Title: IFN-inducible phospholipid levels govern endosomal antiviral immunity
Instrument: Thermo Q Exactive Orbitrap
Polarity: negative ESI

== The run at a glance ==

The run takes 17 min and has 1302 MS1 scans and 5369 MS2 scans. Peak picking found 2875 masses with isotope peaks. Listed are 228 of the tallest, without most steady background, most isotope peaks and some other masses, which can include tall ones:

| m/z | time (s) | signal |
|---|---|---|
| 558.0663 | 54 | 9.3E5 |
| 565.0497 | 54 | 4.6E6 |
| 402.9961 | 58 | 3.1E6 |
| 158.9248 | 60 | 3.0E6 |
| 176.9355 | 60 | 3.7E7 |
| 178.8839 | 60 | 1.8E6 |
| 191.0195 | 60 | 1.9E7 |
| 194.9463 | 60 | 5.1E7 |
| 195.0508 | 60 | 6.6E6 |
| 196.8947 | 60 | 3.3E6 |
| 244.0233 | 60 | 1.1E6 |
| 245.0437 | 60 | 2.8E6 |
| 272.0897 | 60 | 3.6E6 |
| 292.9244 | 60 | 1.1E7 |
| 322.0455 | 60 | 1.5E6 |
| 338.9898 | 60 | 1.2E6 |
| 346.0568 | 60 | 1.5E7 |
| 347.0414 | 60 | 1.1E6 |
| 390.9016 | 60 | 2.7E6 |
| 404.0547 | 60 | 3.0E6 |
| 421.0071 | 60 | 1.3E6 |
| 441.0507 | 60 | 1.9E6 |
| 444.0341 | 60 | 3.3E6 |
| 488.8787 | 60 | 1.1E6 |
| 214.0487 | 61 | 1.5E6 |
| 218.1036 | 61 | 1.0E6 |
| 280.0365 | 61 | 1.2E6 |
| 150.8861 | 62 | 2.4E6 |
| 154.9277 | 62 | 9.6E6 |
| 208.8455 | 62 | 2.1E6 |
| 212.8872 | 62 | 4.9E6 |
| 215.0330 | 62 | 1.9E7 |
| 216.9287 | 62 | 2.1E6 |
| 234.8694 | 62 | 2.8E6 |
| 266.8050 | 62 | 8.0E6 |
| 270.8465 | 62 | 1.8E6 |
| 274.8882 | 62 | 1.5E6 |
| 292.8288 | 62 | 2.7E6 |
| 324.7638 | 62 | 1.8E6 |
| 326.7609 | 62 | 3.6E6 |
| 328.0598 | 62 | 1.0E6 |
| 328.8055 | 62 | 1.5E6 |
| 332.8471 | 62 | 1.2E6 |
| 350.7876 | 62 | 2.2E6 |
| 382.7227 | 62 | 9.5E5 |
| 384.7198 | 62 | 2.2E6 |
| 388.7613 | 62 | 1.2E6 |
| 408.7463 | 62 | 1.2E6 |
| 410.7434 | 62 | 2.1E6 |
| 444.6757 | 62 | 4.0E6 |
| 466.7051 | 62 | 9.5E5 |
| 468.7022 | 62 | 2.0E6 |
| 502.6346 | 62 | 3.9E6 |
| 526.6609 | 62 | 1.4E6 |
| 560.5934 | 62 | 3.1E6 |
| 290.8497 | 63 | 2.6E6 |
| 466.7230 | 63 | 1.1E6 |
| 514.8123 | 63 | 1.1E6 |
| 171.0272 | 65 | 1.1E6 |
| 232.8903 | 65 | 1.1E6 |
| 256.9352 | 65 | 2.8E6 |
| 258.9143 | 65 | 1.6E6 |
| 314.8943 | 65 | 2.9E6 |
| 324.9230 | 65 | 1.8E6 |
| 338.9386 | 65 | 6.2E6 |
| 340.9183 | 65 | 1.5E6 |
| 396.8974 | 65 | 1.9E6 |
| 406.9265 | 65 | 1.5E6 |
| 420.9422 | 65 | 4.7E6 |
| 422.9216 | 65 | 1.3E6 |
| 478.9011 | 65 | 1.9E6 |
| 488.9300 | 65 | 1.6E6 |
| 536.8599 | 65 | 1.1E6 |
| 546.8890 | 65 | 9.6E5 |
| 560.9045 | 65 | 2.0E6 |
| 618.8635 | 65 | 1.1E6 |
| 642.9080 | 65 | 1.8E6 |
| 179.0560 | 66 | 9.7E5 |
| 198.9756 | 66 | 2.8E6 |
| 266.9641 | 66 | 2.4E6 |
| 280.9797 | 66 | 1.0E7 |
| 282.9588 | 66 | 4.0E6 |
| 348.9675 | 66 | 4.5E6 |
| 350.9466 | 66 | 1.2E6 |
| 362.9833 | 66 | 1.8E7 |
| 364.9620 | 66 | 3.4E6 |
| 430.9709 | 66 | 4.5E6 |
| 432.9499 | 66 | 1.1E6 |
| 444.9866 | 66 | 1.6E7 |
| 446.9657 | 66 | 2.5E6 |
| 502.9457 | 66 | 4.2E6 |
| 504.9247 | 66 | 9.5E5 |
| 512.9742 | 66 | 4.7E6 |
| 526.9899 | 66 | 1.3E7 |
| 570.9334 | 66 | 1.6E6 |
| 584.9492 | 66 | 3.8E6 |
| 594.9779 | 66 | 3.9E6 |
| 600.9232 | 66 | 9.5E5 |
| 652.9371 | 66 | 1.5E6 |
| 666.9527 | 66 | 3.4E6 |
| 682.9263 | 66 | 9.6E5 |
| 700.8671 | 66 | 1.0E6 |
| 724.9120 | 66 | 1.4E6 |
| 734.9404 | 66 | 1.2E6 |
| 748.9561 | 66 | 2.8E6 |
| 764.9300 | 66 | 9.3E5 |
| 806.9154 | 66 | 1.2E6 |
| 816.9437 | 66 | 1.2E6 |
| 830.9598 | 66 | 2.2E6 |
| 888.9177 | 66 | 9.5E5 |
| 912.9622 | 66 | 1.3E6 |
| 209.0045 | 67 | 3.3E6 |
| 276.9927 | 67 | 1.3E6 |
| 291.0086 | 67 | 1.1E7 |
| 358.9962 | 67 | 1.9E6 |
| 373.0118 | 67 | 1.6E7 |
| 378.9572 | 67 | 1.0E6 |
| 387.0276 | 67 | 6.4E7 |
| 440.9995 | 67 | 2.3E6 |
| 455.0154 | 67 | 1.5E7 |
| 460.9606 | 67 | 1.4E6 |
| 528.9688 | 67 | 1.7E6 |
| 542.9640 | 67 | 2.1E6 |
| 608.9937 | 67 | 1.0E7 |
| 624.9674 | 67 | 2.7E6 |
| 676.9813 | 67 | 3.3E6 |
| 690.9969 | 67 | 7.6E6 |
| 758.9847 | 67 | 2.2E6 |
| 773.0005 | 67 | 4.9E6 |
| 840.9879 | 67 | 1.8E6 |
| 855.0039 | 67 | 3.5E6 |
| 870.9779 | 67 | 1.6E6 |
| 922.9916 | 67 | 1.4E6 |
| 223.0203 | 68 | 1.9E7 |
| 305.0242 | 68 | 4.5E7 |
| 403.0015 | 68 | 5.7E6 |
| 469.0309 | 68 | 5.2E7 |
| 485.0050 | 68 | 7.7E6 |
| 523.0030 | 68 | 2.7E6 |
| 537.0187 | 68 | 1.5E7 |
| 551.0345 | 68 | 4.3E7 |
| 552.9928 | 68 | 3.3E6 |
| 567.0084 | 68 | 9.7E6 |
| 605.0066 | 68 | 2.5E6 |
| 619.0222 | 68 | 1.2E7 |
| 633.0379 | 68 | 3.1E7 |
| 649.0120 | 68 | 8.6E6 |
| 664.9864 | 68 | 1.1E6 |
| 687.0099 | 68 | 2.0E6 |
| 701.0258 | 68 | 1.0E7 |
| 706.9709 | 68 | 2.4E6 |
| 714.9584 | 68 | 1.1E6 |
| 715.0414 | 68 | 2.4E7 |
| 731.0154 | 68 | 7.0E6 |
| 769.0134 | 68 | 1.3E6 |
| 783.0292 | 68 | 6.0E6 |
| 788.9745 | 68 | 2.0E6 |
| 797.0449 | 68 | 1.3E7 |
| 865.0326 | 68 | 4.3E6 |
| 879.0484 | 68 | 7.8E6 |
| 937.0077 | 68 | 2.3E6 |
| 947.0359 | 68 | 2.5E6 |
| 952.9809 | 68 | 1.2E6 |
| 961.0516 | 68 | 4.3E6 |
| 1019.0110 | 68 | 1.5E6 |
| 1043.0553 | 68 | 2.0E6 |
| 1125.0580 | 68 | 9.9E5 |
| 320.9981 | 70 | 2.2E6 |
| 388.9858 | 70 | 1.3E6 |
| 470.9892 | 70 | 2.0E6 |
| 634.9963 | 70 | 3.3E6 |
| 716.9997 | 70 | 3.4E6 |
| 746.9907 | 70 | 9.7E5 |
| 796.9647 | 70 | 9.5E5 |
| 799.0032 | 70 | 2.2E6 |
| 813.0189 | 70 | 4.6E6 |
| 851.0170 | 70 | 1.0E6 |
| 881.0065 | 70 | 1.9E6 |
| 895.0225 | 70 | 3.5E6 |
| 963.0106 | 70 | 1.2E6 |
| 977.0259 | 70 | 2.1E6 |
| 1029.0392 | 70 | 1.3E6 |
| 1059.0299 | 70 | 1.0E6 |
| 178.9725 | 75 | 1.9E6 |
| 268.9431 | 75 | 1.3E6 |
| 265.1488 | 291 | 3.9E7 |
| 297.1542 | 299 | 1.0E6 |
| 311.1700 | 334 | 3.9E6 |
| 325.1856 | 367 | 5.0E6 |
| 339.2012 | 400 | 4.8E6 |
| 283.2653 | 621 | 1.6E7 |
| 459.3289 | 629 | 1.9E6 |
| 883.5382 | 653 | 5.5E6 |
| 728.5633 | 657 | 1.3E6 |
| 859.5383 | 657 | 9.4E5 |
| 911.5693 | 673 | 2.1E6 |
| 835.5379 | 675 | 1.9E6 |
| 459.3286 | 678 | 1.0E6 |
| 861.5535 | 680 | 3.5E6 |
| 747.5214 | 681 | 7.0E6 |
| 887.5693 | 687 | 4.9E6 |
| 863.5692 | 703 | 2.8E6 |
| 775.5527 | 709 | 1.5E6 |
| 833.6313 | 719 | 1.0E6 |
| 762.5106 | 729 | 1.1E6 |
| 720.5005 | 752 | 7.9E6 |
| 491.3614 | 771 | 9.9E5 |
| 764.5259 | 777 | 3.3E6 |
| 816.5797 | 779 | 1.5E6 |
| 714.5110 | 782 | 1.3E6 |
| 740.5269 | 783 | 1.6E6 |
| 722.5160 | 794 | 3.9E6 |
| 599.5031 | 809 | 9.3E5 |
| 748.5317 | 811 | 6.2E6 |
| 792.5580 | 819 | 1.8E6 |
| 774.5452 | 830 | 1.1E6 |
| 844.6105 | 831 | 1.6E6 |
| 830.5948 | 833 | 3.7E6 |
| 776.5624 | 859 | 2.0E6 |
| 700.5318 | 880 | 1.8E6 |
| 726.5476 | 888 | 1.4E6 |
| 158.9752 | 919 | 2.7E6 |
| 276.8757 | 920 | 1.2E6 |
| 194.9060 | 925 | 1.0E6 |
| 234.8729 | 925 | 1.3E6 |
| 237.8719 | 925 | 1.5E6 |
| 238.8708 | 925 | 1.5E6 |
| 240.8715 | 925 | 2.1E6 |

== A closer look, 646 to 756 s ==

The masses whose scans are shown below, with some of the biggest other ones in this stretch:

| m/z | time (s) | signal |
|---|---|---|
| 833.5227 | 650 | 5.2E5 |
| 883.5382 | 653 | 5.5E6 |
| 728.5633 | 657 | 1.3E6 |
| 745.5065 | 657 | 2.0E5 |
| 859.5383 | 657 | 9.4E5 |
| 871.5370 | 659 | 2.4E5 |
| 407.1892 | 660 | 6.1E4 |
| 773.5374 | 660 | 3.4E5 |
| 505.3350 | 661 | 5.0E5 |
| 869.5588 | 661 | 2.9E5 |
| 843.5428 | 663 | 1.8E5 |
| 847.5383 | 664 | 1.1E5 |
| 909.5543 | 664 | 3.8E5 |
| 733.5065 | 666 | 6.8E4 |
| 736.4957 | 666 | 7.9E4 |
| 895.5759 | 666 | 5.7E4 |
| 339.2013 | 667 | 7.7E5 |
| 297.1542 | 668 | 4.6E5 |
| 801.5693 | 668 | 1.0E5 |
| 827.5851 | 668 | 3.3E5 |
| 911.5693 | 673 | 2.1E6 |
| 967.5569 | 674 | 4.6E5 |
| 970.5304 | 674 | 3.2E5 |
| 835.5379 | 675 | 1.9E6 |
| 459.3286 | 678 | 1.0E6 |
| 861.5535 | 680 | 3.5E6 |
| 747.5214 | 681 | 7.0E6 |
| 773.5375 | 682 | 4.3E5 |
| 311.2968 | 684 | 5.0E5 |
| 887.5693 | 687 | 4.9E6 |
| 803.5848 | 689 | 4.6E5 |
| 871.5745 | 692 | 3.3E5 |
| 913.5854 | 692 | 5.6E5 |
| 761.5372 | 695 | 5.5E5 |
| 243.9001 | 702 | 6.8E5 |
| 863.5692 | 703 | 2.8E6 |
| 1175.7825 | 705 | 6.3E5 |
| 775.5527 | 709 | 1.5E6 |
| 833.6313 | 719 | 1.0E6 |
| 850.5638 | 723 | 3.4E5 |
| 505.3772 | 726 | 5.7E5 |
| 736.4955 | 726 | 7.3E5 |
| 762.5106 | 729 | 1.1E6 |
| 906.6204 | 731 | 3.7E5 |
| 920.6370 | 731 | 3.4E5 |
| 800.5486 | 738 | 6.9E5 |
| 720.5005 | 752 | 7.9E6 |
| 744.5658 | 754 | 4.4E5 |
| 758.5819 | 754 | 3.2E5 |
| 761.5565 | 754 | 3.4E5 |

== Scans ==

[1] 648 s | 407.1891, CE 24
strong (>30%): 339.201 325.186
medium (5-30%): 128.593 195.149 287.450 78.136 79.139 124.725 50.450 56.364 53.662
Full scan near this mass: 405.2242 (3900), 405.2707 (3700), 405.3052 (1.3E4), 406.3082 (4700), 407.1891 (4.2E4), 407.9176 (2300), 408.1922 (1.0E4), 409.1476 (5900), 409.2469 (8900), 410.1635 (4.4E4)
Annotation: Best ion formula, uncertain: C20H32NaO5S-. Another ion of the same compound would help confirm this.

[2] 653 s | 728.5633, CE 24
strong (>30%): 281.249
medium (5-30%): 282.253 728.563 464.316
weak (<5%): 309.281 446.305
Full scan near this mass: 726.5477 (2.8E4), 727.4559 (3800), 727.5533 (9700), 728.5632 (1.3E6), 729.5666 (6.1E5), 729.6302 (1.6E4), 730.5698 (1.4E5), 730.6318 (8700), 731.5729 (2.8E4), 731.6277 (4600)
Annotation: C41H79NO7P-; most likely C41H80NO7P as [M-H]-. No structure assigned. Class: Glycerophospholipids.
Assigned peaks:
  m/z 281.249 C18H33O2-
  m/z 309.281 C20H37O2-
  m/z 464.316 C23H47NO6P-
  m/z 728.563 C41H79NO7P- (precursor)

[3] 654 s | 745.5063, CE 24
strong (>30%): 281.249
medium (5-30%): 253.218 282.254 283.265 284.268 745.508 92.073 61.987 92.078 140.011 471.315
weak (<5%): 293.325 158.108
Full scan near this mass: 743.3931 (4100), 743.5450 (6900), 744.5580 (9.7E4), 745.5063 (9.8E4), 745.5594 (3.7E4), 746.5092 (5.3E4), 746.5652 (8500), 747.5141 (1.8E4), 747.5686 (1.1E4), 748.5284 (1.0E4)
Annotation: C40H74O10P-; most likely C40H75O10P as [M-H]-. No structure assigned. Class: Glycerophospholipids. This scan alone may not settle the call.
Assigned peaks:
  m/z 253.218 C16H29O2-
  m/z 281.249 C18H33O2-
  m/z 283.265 C18H35O2-
  m/z 745.508 C40H74O10P- (precursor)

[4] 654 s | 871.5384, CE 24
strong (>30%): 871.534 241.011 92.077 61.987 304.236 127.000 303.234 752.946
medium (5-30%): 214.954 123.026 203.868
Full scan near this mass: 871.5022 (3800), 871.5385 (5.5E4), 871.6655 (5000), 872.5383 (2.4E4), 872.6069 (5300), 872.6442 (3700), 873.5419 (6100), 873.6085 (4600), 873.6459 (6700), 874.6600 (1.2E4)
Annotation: Best ion formula, uncertain: C46H80O13P-.

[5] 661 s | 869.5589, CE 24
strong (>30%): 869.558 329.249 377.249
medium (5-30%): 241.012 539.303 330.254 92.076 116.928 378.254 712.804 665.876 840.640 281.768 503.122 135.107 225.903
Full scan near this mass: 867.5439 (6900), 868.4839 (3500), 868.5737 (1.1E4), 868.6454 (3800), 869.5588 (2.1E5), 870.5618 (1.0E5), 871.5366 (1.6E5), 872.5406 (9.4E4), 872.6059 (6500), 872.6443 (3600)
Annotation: Composition C47H82O12P-; not identified further. Class: Glycerophospholipids. This scan alone may not settle the call.
Assigned peaks:
  m/z 241.012 C6H10O8P-
  m/z 329.249 C22H33O2-
  m/z 377.249 C26H33O2-
  m/z 869.558 C47H82O12P- (precursor)

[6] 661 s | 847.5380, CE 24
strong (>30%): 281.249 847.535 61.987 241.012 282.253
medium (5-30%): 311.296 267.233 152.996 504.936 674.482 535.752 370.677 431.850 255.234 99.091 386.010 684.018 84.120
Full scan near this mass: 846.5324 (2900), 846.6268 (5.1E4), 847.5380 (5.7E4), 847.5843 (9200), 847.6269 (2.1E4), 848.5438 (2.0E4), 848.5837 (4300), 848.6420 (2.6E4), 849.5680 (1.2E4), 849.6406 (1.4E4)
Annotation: Fragments are those of a phosphatidylinositol. Mass fits PI 17:1_18:1, C44H81O13P, as [M-H]-.
Assigned peaks:
  m/z 152.996 C3H6O5P-
  m/z 241.012 C6H10O8P-
  m/z 255.234 C16H31O2-
  m/z 267.233 C17H31O2-
  m/z 281.249 C18H33O2-
  m/z 311.296 C20H39O2-
  m/z 847.535 C44H80O13P- (precursor)

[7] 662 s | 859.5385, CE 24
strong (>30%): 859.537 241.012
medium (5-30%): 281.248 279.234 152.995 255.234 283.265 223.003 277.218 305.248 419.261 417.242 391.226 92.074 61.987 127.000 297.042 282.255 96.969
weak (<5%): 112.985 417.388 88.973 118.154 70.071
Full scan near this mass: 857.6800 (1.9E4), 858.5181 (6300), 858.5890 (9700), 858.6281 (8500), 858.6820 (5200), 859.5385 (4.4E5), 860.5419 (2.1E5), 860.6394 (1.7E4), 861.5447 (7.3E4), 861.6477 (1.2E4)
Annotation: Level 3: PI 36:3 | C45H81O13P | [M-H]-.
Assigned peaks:
  m/z 152.995 C3H6O5P-
  m/z 241.012 C6H10O8P-
  m/z 255.234 C16H31O2-
  m/z 277.218 C18H29O2-
  m/z 279.234 C18H31O2-
  m/z 283.265 C18H35O2-
  m/z 297.042 C16H9O6-
  m/z 391.226 C19H36O6P-
  m/z 417.242 C21H38O6P-
  m/z 419.261 C28H35O3-
  m/z 859.537 C45H80O13P- (precursor)

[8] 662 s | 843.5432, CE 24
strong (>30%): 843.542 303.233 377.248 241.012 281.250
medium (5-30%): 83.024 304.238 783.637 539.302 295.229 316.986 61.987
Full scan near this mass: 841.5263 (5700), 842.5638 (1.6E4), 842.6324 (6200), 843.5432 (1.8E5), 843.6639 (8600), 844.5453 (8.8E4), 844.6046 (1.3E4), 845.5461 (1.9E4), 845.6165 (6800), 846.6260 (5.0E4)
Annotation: Composition C45H80O12P-; not identified further. Class: Glycerophospholipids.
Assigned peaks:
  m/z 241.012 C6H10O8P-
  m/z 281.250 C18H33O2-
  m/z 295.229 C18H31O3-
  m/z 303.233 C20H31O2-
  m/z 377.248 C19H38O5P-
  m/z 539.302 C25H48O10P-
  m/z 843.542 C45H80O12P- (precursor)

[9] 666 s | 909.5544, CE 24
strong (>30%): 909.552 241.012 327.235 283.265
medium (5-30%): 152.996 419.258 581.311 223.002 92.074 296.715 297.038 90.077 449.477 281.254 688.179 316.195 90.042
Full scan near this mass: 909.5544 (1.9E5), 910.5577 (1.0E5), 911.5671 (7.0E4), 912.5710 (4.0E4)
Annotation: The fragments point to phosphatidylinositol: PI 18:0_22:6, C49H83O13P, [M-H]-. Double-bond positions are not determined.
Assigned peaks:
  m/z 152.996 C3H6O5P-
  m/z 223.002 C6H8O7P-
  m/z 241.012 C6H10O8P-
  m/z 283.265 C18H35O2-
  m/z 297.038 C9H14O9P-
  m/z 419.258 C21H40O6P-
  m/z 581.311 C27H50O11P-
  m/z 909.552 C49H82O13P- (precursor)

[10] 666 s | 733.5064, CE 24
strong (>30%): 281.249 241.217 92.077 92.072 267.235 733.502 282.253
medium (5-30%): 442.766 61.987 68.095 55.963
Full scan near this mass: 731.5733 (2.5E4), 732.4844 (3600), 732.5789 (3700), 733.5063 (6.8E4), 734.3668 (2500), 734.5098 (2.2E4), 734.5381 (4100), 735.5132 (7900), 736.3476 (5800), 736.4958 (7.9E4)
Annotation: Best ion formula, uncertain: C39H74O10P-.

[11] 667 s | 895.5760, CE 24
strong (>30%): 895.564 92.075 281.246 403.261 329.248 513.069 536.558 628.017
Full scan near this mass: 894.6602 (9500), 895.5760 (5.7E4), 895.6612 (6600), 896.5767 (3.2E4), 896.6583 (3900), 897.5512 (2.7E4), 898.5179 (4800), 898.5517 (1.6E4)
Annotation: Composition C49H84O12P-; not identified further. This scan alone may not settle the call.

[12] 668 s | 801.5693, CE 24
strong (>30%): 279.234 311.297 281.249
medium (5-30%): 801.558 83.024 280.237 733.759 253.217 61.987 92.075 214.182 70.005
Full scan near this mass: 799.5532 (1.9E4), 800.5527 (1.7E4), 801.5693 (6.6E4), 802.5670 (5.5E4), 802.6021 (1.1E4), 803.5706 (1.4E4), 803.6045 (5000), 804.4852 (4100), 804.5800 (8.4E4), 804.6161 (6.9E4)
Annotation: C44H82O10P-; most likely C44H83O10P as [M-H]-. No structure assigned. Class: Glycerophospholipids.
Assigned peaks:
  m/z 253.217 C16H29O2-
  m/z 279.234 C18H31O2-
  m/z 281.249 C18H33O2-
  m/z 311.297 C20H39O2-
  m/z 801.558 C44H82O10P- (precursor)

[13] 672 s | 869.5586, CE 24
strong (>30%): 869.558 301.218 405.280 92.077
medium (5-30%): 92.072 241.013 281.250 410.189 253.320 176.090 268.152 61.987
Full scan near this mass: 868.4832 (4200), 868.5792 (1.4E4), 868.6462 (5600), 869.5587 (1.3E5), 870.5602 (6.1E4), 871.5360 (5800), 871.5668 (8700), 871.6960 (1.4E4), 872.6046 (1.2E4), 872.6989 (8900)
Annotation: Best ion formula, uncertain: C47H82O12P-.
Assigned peaks:
  m/z 241.013 C6H10O8P-
  m/z 281.250 C18H33O2-
  m/z 301.218 C20H29O2-
  m/z 405.280 C28H37O2-
  m/z 410.189 C28H26O3-•
  m/z 869.558 C47H82O12P- (precursor)

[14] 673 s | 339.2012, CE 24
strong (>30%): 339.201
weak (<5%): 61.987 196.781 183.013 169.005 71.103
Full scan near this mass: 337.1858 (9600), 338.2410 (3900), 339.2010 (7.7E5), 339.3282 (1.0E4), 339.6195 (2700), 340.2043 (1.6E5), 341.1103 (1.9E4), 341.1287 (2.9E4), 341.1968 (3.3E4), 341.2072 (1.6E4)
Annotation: Best ion formula, uncertain: C19H31O3S-. This scan alone may not settle the call.

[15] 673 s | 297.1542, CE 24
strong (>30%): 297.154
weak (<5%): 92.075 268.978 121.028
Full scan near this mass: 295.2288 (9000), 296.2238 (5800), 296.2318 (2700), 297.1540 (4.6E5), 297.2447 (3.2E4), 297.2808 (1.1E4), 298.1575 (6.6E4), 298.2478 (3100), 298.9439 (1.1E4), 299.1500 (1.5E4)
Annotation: Composition C16H25O3S-; not identified further. This scan alone may not settle the call.

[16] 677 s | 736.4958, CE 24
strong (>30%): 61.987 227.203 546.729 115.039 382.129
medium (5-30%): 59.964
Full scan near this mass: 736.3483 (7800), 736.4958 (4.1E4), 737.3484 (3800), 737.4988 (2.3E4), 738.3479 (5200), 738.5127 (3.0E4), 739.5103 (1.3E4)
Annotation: Best ion formula, uncertain: C41H71NO8P-. This scan alone may not settle the call.

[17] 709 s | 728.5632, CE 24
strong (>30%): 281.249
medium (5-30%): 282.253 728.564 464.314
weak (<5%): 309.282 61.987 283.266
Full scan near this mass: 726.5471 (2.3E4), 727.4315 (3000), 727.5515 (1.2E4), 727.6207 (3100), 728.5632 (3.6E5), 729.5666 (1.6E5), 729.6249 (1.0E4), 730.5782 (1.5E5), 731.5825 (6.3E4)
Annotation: C41H79NO7P-; most likely C41H80NO7P as [M-H]-. No structure assigned. Class: Glycerophospholipids.
Assigned peaks:
  m/z 281.249 C18H33O2-
  m/z 309.282 C20H37O2-
  m/z 728.564 C41H79NO7P- (precursor)

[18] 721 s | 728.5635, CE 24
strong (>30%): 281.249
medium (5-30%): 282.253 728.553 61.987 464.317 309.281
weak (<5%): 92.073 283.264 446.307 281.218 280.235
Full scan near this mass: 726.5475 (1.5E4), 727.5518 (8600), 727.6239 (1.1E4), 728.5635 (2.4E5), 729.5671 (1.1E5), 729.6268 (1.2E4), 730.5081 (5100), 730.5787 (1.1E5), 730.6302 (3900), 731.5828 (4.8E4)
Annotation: C41H79NO7P-; most likely C41H80NO7P as [M-H]-. No structure assigned. Class: Glycerophospholipids.
Assigned peaks:
  m/z 281.249 C18H33O2-
  m/z 309.281 C20H37O2-
  m/z 728.553 C41H79NO7P- (precursor)

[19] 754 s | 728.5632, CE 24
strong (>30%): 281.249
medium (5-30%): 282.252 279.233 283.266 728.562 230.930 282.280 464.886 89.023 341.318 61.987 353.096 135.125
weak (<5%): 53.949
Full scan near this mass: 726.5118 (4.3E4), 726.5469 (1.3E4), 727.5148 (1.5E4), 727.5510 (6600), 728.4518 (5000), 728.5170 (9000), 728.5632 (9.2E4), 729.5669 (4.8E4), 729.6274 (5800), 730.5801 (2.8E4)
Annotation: C41H79NO7P-; most likely C41H80NO7P as [M-H]-. No structure assigned. Class: Glycerophospholipids.
Assigned peaks:
  m/z 279.233 C18H31O2-
  m/z 281.249 C18H33O2-
  m/z 282.280 C18H36NO-
  m/z 283.266 C18H35O2-
  m/z 728.562 C41H79NO7P- (precursor)

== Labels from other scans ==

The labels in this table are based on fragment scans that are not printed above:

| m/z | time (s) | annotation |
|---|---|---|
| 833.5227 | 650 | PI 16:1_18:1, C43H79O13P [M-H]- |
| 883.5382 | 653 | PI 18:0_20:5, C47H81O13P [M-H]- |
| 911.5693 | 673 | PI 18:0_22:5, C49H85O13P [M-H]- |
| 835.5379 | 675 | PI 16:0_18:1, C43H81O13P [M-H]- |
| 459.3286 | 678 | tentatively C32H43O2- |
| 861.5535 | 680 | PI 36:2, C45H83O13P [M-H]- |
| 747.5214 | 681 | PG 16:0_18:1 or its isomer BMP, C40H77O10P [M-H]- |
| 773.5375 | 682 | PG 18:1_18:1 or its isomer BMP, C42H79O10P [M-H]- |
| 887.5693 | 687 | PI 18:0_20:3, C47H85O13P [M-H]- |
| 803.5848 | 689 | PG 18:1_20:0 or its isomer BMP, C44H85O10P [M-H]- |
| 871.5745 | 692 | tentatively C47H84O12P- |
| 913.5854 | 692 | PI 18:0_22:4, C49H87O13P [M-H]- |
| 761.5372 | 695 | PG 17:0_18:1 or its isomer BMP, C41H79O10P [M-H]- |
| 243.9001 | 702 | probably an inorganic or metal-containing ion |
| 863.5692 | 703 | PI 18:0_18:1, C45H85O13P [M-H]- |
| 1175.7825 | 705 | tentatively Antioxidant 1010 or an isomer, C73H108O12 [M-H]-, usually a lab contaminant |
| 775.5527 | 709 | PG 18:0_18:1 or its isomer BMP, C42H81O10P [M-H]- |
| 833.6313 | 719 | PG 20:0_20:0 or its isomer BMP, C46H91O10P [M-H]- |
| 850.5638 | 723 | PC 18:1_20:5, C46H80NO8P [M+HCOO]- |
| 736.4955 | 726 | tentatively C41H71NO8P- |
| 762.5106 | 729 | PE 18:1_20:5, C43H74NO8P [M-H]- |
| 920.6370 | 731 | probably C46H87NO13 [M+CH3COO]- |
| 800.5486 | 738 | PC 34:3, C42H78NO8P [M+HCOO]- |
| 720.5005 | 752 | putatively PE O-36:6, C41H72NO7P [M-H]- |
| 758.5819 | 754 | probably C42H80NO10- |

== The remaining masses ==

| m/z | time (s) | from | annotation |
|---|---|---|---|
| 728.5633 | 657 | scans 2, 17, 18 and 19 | probably C41H80NO7P [M-H]- |
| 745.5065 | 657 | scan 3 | probably C40H75O10P [M-H]- |
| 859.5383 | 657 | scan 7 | PI 36:3, C45H81O13P [M-H]- |
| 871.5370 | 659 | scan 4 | tentatively C46H80O13P- |
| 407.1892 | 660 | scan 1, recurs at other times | tentatively C20H32NaO5S- (perhaps background, or a peak's tail) |
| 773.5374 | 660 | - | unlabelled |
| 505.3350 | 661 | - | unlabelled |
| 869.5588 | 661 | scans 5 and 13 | probably C47H82O12P- |
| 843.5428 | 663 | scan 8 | C45H80O12P- |
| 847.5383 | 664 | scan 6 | PI 17:1_18:1, C44H81O13P [M-H]- |
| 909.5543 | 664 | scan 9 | PI 18:0_22:6, C49H83O13P [M-H]- |
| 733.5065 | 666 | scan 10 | tentatively C39H74O10P- |
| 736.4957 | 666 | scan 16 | tentatively C41H71NO8P- |
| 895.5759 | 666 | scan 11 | probably C49H84O12P- |
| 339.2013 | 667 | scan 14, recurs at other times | tentatively C19H31O3S- (perhaps background, or a peak's tail) |
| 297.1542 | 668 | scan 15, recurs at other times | probably C16H25O3S- (perhaps background, or a peak's tail) |
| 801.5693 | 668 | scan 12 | probably C44H83O10P [M-H]- |
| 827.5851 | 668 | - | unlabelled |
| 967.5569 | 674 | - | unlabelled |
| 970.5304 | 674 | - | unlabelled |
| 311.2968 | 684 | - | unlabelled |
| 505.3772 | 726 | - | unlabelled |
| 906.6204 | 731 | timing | probably [M+HCOO]- of the molecule that gives 920.6370 (C46H87NO13) |
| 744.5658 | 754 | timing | probably [M+HCOO]- of the molecule that gives 758.5819 (C40H77NO8) |
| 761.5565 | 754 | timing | probably [M+NO3]- of the molecule that gives 758.5819 (C40H77NO8) |

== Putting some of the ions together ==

- At 731 s, 2 masses probably come from one molecule, C46H87NO13: 920.6370 [M+CH3COO]- and 906.6204 [M+HCOO]-.
- At 754 s, 3 masses probably come from one molecule, C40H77NO8: 758.5819 [M+CH3COO]-, 744.5658 [M+HCOO]- and 761.5565 [M+NO3]-.